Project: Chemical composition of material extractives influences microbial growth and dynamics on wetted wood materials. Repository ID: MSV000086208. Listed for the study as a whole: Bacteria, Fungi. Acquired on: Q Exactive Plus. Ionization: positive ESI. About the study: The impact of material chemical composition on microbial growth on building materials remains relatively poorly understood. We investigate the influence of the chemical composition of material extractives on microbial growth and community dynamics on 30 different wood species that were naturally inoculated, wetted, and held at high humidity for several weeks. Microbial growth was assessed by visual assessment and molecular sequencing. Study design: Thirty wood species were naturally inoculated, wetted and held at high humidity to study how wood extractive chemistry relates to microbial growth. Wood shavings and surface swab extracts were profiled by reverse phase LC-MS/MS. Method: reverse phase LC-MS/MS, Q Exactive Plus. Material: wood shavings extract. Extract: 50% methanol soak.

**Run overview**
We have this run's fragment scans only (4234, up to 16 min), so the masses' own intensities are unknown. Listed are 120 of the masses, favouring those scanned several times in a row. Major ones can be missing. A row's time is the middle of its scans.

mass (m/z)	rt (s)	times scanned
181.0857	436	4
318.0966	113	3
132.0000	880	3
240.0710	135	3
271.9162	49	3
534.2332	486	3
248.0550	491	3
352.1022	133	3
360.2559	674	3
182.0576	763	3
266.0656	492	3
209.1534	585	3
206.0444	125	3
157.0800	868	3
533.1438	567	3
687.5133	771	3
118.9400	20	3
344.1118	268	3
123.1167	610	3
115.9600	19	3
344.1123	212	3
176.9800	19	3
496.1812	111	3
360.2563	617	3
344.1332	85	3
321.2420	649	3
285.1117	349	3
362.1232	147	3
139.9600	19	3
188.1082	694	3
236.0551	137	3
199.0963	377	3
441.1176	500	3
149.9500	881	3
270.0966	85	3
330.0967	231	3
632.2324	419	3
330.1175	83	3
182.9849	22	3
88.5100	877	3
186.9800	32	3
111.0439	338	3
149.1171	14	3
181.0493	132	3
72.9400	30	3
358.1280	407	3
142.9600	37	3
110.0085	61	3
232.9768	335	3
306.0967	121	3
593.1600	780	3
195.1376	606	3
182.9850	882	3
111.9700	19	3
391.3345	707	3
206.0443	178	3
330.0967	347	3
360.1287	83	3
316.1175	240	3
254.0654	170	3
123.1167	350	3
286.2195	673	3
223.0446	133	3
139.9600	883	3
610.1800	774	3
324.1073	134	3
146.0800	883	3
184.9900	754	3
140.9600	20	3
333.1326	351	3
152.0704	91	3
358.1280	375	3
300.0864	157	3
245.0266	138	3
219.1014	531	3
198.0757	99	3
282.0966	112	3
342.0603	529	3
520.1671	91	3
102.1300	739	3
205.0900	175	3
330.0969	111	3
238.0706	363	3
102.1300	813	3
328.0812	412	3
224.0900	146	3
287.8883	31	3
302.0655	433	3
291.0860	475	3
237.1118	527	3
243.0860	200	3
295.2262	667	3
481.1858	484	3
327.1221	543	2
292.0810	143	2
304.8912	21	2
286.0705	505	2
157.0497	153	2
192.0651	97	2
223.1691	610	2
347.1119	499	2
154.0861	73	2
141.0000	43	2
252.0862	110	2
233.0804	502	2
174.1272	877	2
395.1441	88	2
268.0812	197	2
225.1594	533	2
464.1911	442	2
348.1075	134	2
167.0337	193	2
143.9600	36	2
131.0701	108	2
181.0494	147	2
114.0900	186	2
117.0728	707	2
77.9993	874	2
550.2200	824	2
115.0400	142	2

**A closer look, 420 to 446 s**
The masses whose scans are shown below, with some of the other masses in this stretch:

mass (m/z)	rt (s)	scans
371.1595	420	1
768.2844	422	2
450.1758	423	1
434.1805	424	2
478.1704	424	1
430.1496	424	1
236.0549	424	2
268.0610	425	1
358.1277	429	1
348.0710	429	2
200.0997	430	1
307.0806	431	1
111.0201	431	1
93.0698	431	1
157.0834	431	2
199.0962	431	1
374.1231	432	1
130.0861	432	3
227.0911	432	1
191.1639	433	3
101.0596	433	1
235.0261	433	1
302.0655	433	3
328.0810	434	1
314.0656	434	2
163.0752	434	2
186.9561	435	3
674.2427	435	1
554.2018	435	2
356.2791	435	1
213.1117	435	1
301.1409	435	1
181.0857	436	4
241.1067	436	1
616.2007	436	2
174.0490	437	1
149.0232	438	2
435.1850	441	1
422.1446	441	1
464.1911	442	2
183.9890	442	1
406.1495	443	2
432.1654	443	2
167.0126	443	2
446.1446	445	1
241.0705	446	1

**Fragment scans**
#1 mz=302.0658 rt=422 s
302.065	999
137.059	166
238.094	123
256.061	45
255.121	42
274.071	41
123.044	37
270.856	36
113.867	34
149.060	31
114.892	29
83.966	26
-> Tentative composition C15H12NO6+.

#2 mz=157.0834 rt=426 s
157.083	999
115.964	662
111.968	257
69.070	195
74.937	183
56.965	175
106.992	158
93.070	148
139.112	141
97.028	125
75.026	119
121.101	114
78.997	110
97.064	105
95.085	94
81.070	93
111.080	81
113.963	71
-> Tentative composition C6H14NaO3+. This scan alone may not settle the call. Some main peaks are unassigned, so the spectrum may be mixed.

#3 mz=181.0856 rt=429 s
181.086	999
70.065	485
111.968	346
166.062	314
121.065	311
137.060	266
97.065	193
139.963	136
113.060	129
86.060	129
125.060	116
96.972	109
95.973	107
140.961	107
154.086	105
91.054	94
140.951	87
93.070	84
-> Mass differences fit C2H4O2 to 121.065. Low-mass fragments fit 93.070 C7H9+, 91.054 C7H7+, 86.060 C4H8NO+, 70.065 C4H8N+. Formula: undetermined. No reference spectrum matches.

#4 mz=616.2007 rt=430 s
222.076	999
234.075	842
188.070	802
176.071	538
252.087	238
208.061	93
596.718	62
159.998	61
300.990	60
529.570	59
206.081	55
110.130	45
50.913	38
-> Candidate ion formulas, none certain: C28H35NNaO13+, score 0.37; C30H34NO13+, score 0.21. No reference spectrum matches.

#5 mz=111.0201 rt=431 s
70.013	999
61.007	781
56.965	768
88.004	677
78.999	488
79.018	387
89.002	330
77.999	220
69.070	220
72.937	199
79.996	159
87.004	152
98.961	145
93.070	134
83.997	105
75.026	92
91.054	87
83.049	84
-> Formula: undetermined. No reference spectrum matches.

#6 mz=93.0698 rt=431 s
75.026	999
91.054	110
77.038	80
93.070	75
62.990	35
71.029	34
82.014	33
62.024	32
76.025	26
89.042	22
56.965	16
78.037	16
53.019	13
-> The ion is C7H9+. Some main peaks are unassigned, so the spectrum may be mixed.

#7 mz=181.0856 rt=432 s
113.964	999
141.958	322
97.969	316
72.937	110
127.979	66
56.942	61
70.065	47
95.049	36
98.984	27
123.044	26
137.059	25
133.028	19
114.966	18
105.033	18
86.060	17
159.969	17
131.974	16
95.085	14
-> The ion is C10H13O3+. Some main peaks are unassigned, so the spectrum may be mixed.

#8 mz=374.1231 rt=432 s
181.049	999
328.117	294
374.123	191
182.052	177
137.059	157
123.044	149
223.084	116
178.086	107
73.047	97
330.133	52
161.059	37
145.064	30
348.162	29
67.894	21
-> Ion C19H20NO7+, likely [M+H]+ of C19H19NO7; structure open.
Peak formulas, by exact mass: m/z 123.044 C7H7O2+ | m/z 137.059 C8H9O2+ | m/z 178.086 C10H12NO2+ | m/z 181.049 C9H9O4+ | m/z 223.084 C11H13NO4+• | m/z 328.117 C18H18NO5+ (CH2O2 lost) | m/z 330.133 C18H20NO5+ (CO2 lost) | m/z 374.123 C19H20NO7+ (precursor)

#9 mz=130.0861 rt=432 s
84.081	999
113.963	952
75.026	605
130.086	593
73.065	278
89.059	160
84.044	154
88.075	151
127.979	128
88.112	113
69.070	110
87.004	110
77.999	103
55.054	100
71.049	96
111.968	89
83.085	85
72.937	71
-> Ion C6H12NO2+, likely [M+H]+ of C6H11NO2; structure open.

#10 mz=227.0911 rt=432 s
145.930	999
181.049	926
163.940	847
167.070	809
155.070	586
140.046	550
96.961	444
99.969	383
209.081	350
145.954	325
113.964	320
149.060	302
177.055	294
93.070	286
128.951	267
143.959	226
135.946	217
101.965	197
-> Ion C11H15O5+, likely [M+H]+ of C11H14O5; structure open.

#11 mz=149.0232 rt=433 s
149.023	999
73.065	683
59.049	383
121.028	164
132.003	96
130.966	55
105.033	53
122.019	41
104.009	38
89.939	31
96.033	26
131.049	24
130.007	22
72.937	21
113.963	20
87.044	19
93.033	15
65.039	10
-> Tentative composition C8H5O3+. This scan alone may not settle the call.

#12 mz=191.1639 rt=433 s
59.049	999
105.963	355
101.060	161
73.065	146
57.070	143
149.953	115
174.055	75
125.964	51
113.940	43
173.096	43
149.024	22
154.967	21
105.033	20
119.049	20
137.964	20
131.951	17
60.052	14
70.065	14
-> Ion C10H23O3+, likely [M+H]+ of C10H22O3; structure open. Class: Organooxygen compounds.
Candidates for C10H22O3 [M+H]+, with the chance of each: 1-(1-butoxypropan-2-yloxy)propan-2-ol, CCCCOCC(C)OCC(C)O (18%) | 2-(2-butoxypropoxy)propan-1-ol, CCCCOC(C)COC(C)CO (5%) | other (77%)
Peak formulas, by exact mass: m/z 57.070 C4H9+ | m/z 59.049 C3H7O+ | m/z 73.065 C4H9O+ | m/z 101.060 C5H9O2+

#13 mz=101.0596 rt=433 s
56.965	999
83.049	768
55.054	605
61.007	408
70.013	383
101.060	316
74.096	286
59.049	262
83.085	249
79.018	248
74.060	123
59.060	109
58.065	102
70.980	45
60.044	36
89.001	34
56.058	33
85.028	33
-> The ion is C5H9O2+. May be an in-source fragment.

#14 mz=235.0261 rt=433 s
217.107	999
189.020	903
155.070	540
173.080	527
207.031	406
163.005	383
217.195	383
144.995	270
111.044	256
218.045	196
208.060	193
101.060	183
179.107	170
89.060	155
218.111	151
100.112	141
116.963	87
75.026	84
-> Mass differences fit CO to 207.031, CH2O2 to 189.020, SO3 to 155.070. Low-mass fragments fit 89.060 C4H9O2+. Formula: undetermined. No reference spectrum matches.

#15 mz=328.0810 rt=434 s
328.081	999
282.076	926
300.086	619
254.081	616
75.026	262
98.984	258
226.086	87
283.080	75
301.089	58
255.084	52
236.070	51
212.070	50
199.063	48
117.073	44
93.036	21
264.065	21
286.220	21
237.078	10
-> Ion C17H14NO6+, likely [M+H]+ of C17H13NO6; structure open.
Candidates for C17H13NO6 [M+H]+, with the chance of each: O=C(O)c1cc2cc(O)c(O)cc2c(Cc2ccc(O)c(O)c2)n1 (23%) | O=C(O)c1cc(Cc2ccc(O)c(O)c2)c2cc(O)c(O)cc2n1 (3%) | other (74%)
Peak formulas, by exact mass: m/z 212.070 C13H10NO2+ | m/z 226.086 C14H12NO2+ | m/z 236.070 C15H10NO2+ (C2H4O4 lost) | m/z 254.081 C15H12NO3+ (C2H2O3 lost) | m/z 282.076 C16H12NO4+ (CH2O2 lost) | m/z 300.086 C16H14NO5+ (CO lost) | m/z 328.081 C17H14NO6+ (precursor)

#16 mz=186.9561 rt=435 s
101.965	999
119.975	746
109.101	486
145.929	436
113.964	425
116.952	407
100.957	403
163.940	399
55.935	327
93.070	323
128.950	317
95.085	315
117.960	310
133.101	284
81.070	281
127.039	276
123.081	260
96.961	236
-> Likely inorganic or metal-containing ion.

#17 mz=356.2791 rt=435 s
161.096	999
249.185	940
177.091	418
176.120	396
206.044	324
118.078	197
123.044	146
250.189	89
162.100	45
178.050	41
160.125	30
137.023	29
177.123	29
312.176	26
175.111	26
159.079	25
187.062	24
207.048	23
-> [M+NH4]+ of C20H34O4; best candidate, uncertain: 1,4-bis(2-tert-butylperoxypropan-2-yl)benzene, CC(C)(C)OOC(C)(C)c1ccc(C(C)(C)OOC(C)(C)C)cc1.
Candidates for C20H34O4 [M+NH4]+, with the chance of each: 1,4-bis(2-tert-butylperoxypropan-2-yl)benzene, CC(C)(C)OOC(C)(C)c1ccc(C(C)(C)OOC(C)(C)C)cc1 (56%) | other (44%)
Peak formulas, by exact mass: m/z 118.078 C9H10+• | m/z 123.044 C7H7O2+ | m/z 161.096 C11H13O+ | m/z 176.120 C12H16O+• | m/z 177.091 C11H13O2+

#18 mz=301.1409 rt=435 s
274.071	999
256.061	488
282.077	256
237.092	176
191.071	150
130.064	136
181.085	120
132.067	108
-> The ion is C16H22NaO4+. Another ion of the same compound would help confirm this. Some main peaks are unassigned, so the spectrum may be mixed.

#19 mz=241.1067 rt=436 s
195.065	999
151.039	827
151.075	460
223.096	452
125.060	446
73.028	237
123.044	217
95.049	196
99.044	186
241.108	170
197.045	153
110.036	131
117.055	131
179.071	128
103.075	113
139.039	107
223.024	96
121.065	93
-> Ion C12H17O5+, likely [M+H]+ of C12H16O5; structure open.
Peak formulas, by exact mass: m/z 73.028 C3H5O2+ | m/z 95.049 C6H7O+ | m/z 99.044 C5H7O2+ | m/z 103.075 C5H11O2+ | m/z 110.036 C6H6O2+• | m/z 117.055 C5H9O3+ | m/z 121.065 C8H9O+ | m/z 123.044 C7H7O2+ | m/z 125.060 C7H9O2+ | m/z 139.039 C7H7O3+ | m/z 151.039 C8H7O3+ (C4H10O2 lost) | m/z 151.075 C9H11O2+ (C3H6O3 lost) | m/z 179.071 C10H11O3+ (C2H6O2 lost) | m/z 195.065 C10H11O4+ (C2H6O lost) | m/z 197.045 C9H9O5+ (C3H8 lost) | m/z 223.096 C12H15O4+ (H2O lost) | m/z 241.108 C12H17O5+ (precursor)

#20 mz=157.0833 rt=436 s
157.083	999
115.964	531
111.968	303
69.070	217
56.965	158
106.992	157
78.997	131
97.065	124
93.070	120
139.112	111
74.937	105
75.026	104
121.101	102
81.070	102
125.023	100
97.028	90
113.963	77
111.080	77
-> The ion is C6H14NaO3+. Another ion of the same compound would help confirm this. Some main peaks are unassigned, so the spectrum may be mixed.

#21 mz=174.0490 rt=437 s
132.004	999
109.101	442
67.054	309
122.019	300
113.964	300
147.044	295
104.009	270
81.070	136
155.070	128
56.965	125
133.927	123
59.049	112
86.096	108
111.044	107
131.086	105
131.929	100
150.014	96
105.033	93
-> Formula: undetermined. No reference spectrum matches.

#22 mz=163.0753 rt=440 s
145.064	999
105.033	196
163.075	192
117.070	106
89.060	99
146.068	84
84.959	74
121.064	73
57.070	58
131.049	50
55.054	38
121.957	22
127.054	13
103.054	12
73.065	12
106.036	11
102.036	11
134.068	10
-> The ion is C10H11O2+.
Peak formulas, by exact mass: m/z 105.033 C7H5O+ (C3H6O lost) | m/z 117.070 C9H9+ (CH2O2 lost) | m/z 121.064 C8H9O+ (C2H2O lost) | m/z 131.049 C9H7O+ (CH4O lost) | m/z 145.064 C10H9O+ (H2O lost) | m/z 163.075 C10H11O2+ (precursor)

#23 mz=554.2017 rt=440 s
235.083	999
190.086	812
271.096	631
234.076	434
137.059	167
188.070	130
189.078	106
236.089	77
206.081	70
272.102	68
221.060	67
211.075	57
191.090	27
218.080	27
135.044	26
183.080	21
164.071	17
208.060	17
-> Candidate ion formulas, none certain: C29H32NO10+, score 0.57. Assuming C29H32NO10+: peaks explained: 271.096 C16H15O4+, 234.076 C12H12NO4+, 221.060 C15H9O2+, 211.075 C14H11O2+, 206.081 C11H12NO3+, 190.086 C11H12NO2+, 188.070 C11H10NO2+, 137.059 C8H9O2+. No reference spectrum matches.

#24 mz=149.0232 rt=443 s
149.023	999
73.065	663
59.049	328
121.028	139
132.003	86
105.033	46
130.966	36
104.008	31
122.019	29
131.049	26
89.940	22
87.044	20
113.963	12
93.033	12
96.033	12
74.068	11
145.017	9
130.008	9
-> Tentative composition C8H5O3+. This scan alone may not settle the call.

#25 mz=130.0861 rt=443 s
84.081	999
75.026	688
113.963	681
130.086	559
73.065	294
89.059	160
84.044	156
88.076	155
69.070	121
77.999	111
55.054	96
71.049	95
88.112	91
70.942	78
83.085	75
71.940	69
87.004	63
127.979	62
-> Ion C6H12NO2+, likely [M+H]+ of C6H11NO2; structure open.
Candidates for C6H11NO2 [M+H]+, with the chance of each: Pipecolic acid, O=C(O)C1CCCCN1 (11%) | cycloleucine, NC1(C(=O)O)CCCC1 (4%) | other (85%)
Peak formulas, by exact mass: m/z 55.054 C4H7+ (C2H5NO2 lost) | m/z 69.070 C5H9+ (CH3NO2 lost) | m/z 71.049 C4H7O+ (C2H5NO lost) | m/z 73.065 C4H9O+ (C2H3NO lost) | m/z 84.044 C4H6NO+ (C2H6O lost) | m/z 84.081 C5H10N+ (CH2O2 lost) | m/z 88.076 C4H10NO+ (C2H2O lost) | m/z 89.059 C4H9O2+ (C2H3N lost) | m/z 130.086 C6H12NO2+ (precursor)

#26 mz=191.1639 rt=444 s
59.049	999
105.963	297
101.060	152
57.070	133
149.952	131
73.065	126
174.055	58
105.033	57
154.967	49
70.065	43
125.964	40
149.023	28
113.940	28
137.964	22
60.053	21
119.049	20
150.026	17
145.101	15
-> Ion C10H23O3+, likely [M+H]+ of C10H22O3; structure open.
Candidates for C10H22O3 [M+H]+, with the chance of each: 1-(1-butoxypropan-2-yloxy)propan-2-ol, CCCCOCC(C)OCC(C)O (18%) | 2-(2-butoxypropoxy)propan-1-ol, CCCCOC(C)COC(C)CO (5%) | other (77%)
Peak formulas, by exact mass: m/z 57.070 C4H9+ | m/z 59.049 C3H7O+ | m/z 73.065 C4H9O+ | m/z 101.060 C5H9O2+

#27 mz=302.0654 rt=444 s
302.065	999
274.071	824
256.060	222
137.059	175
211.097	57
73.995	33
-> Ion C15H12NO6+, likely [M+H]+ of C15H11NO6; structure open.
Peak formulas, by exact mass: m/z 256.060 C14H10NO4+ (CH2O2 lost) | m/z 274.071 C14H12NO5+ (CO lost) | m/z 302.065 C15H12NO6+ (precursor)

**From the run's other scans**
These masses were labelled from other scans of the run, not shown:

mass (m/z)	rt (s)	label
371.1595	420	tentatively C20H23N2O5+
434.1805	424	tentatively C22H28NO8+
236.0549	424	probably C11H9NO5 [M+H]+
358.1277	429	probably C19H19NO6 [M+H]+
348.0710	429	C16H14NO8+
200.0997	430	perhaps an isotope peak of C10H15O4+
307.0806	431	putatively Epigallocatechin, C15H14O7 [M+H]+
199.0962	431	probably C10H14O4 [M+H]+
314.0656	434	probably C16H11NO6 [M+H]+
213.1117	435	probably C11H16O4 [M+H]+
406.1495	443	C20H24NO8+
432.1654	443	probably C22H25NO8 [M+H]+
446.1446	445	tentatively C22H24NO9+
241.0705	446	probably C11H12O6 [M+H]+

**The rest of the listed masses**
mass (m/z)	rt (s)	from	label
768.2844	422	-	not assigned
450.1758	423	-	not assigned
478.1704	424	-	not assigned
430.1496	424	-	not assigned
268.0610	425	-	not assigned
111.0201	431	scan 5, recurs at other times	not assigned (perhaps background, or a peak's tail)
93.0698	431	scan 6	probably C7H9+ (the spectrum may be mixed)
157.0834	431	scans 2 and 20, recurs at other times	tentatively C6H14NaO3+ (the spectrum may be mixed) (perhaps background, or a peak's tail)
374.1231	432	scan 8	probably C19H19NO7 [M+H]+
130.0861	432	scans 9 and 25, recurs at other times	probably C6H11NO2 [M+H]+ (perhaps background, or a peak's tail)
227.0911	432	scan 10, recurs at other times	probably C11H14O5 [M+H]+ (perhaps background, or a peak's tail)
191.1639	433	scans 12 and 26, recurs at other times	probably C10H22O3 [M+H]+ (perhaps background, or a peak's tail)
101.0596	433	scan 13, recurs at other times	probably C5H9O2+ (perhaps background, or a peak's tail)
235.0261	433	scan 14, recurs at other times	not assigned (perhaps background, or a peak's tail)
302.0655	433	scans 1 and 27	probably C15H11NO6 [M+H]+
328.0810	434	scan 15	probably C17H13NO6 [M+H]+
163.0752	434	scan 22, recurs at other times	C10H11O2+ (perhaps background, or a peak's tail)
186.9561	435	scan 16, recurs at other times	probably an inorganic or metal-containing ion (perhaps background, or a peak's tail)
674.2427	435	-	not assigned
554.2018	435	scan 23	not assigned
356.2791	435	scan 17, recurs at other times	tentatively 1,4-bis(2-tert-butylperoxypropan-2-yl)benzene, C20H34O4 [M+NH4]+, usually a lab contaminant (perhaps background, or a peak's tail)
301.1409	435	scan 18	probably C16H22NaO4+ (the spectrum may be mixed)
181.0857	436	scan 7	probably C10H13O3+ (the spectrum may be mixed)
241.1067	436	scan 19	probably C12H16O5 [M+H]+
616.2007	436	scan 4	not assigned
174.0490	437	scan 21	not assigned
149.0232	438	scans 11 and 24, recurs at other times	tentatively C8H5O3+ (perhaps background, or a peak's tail)
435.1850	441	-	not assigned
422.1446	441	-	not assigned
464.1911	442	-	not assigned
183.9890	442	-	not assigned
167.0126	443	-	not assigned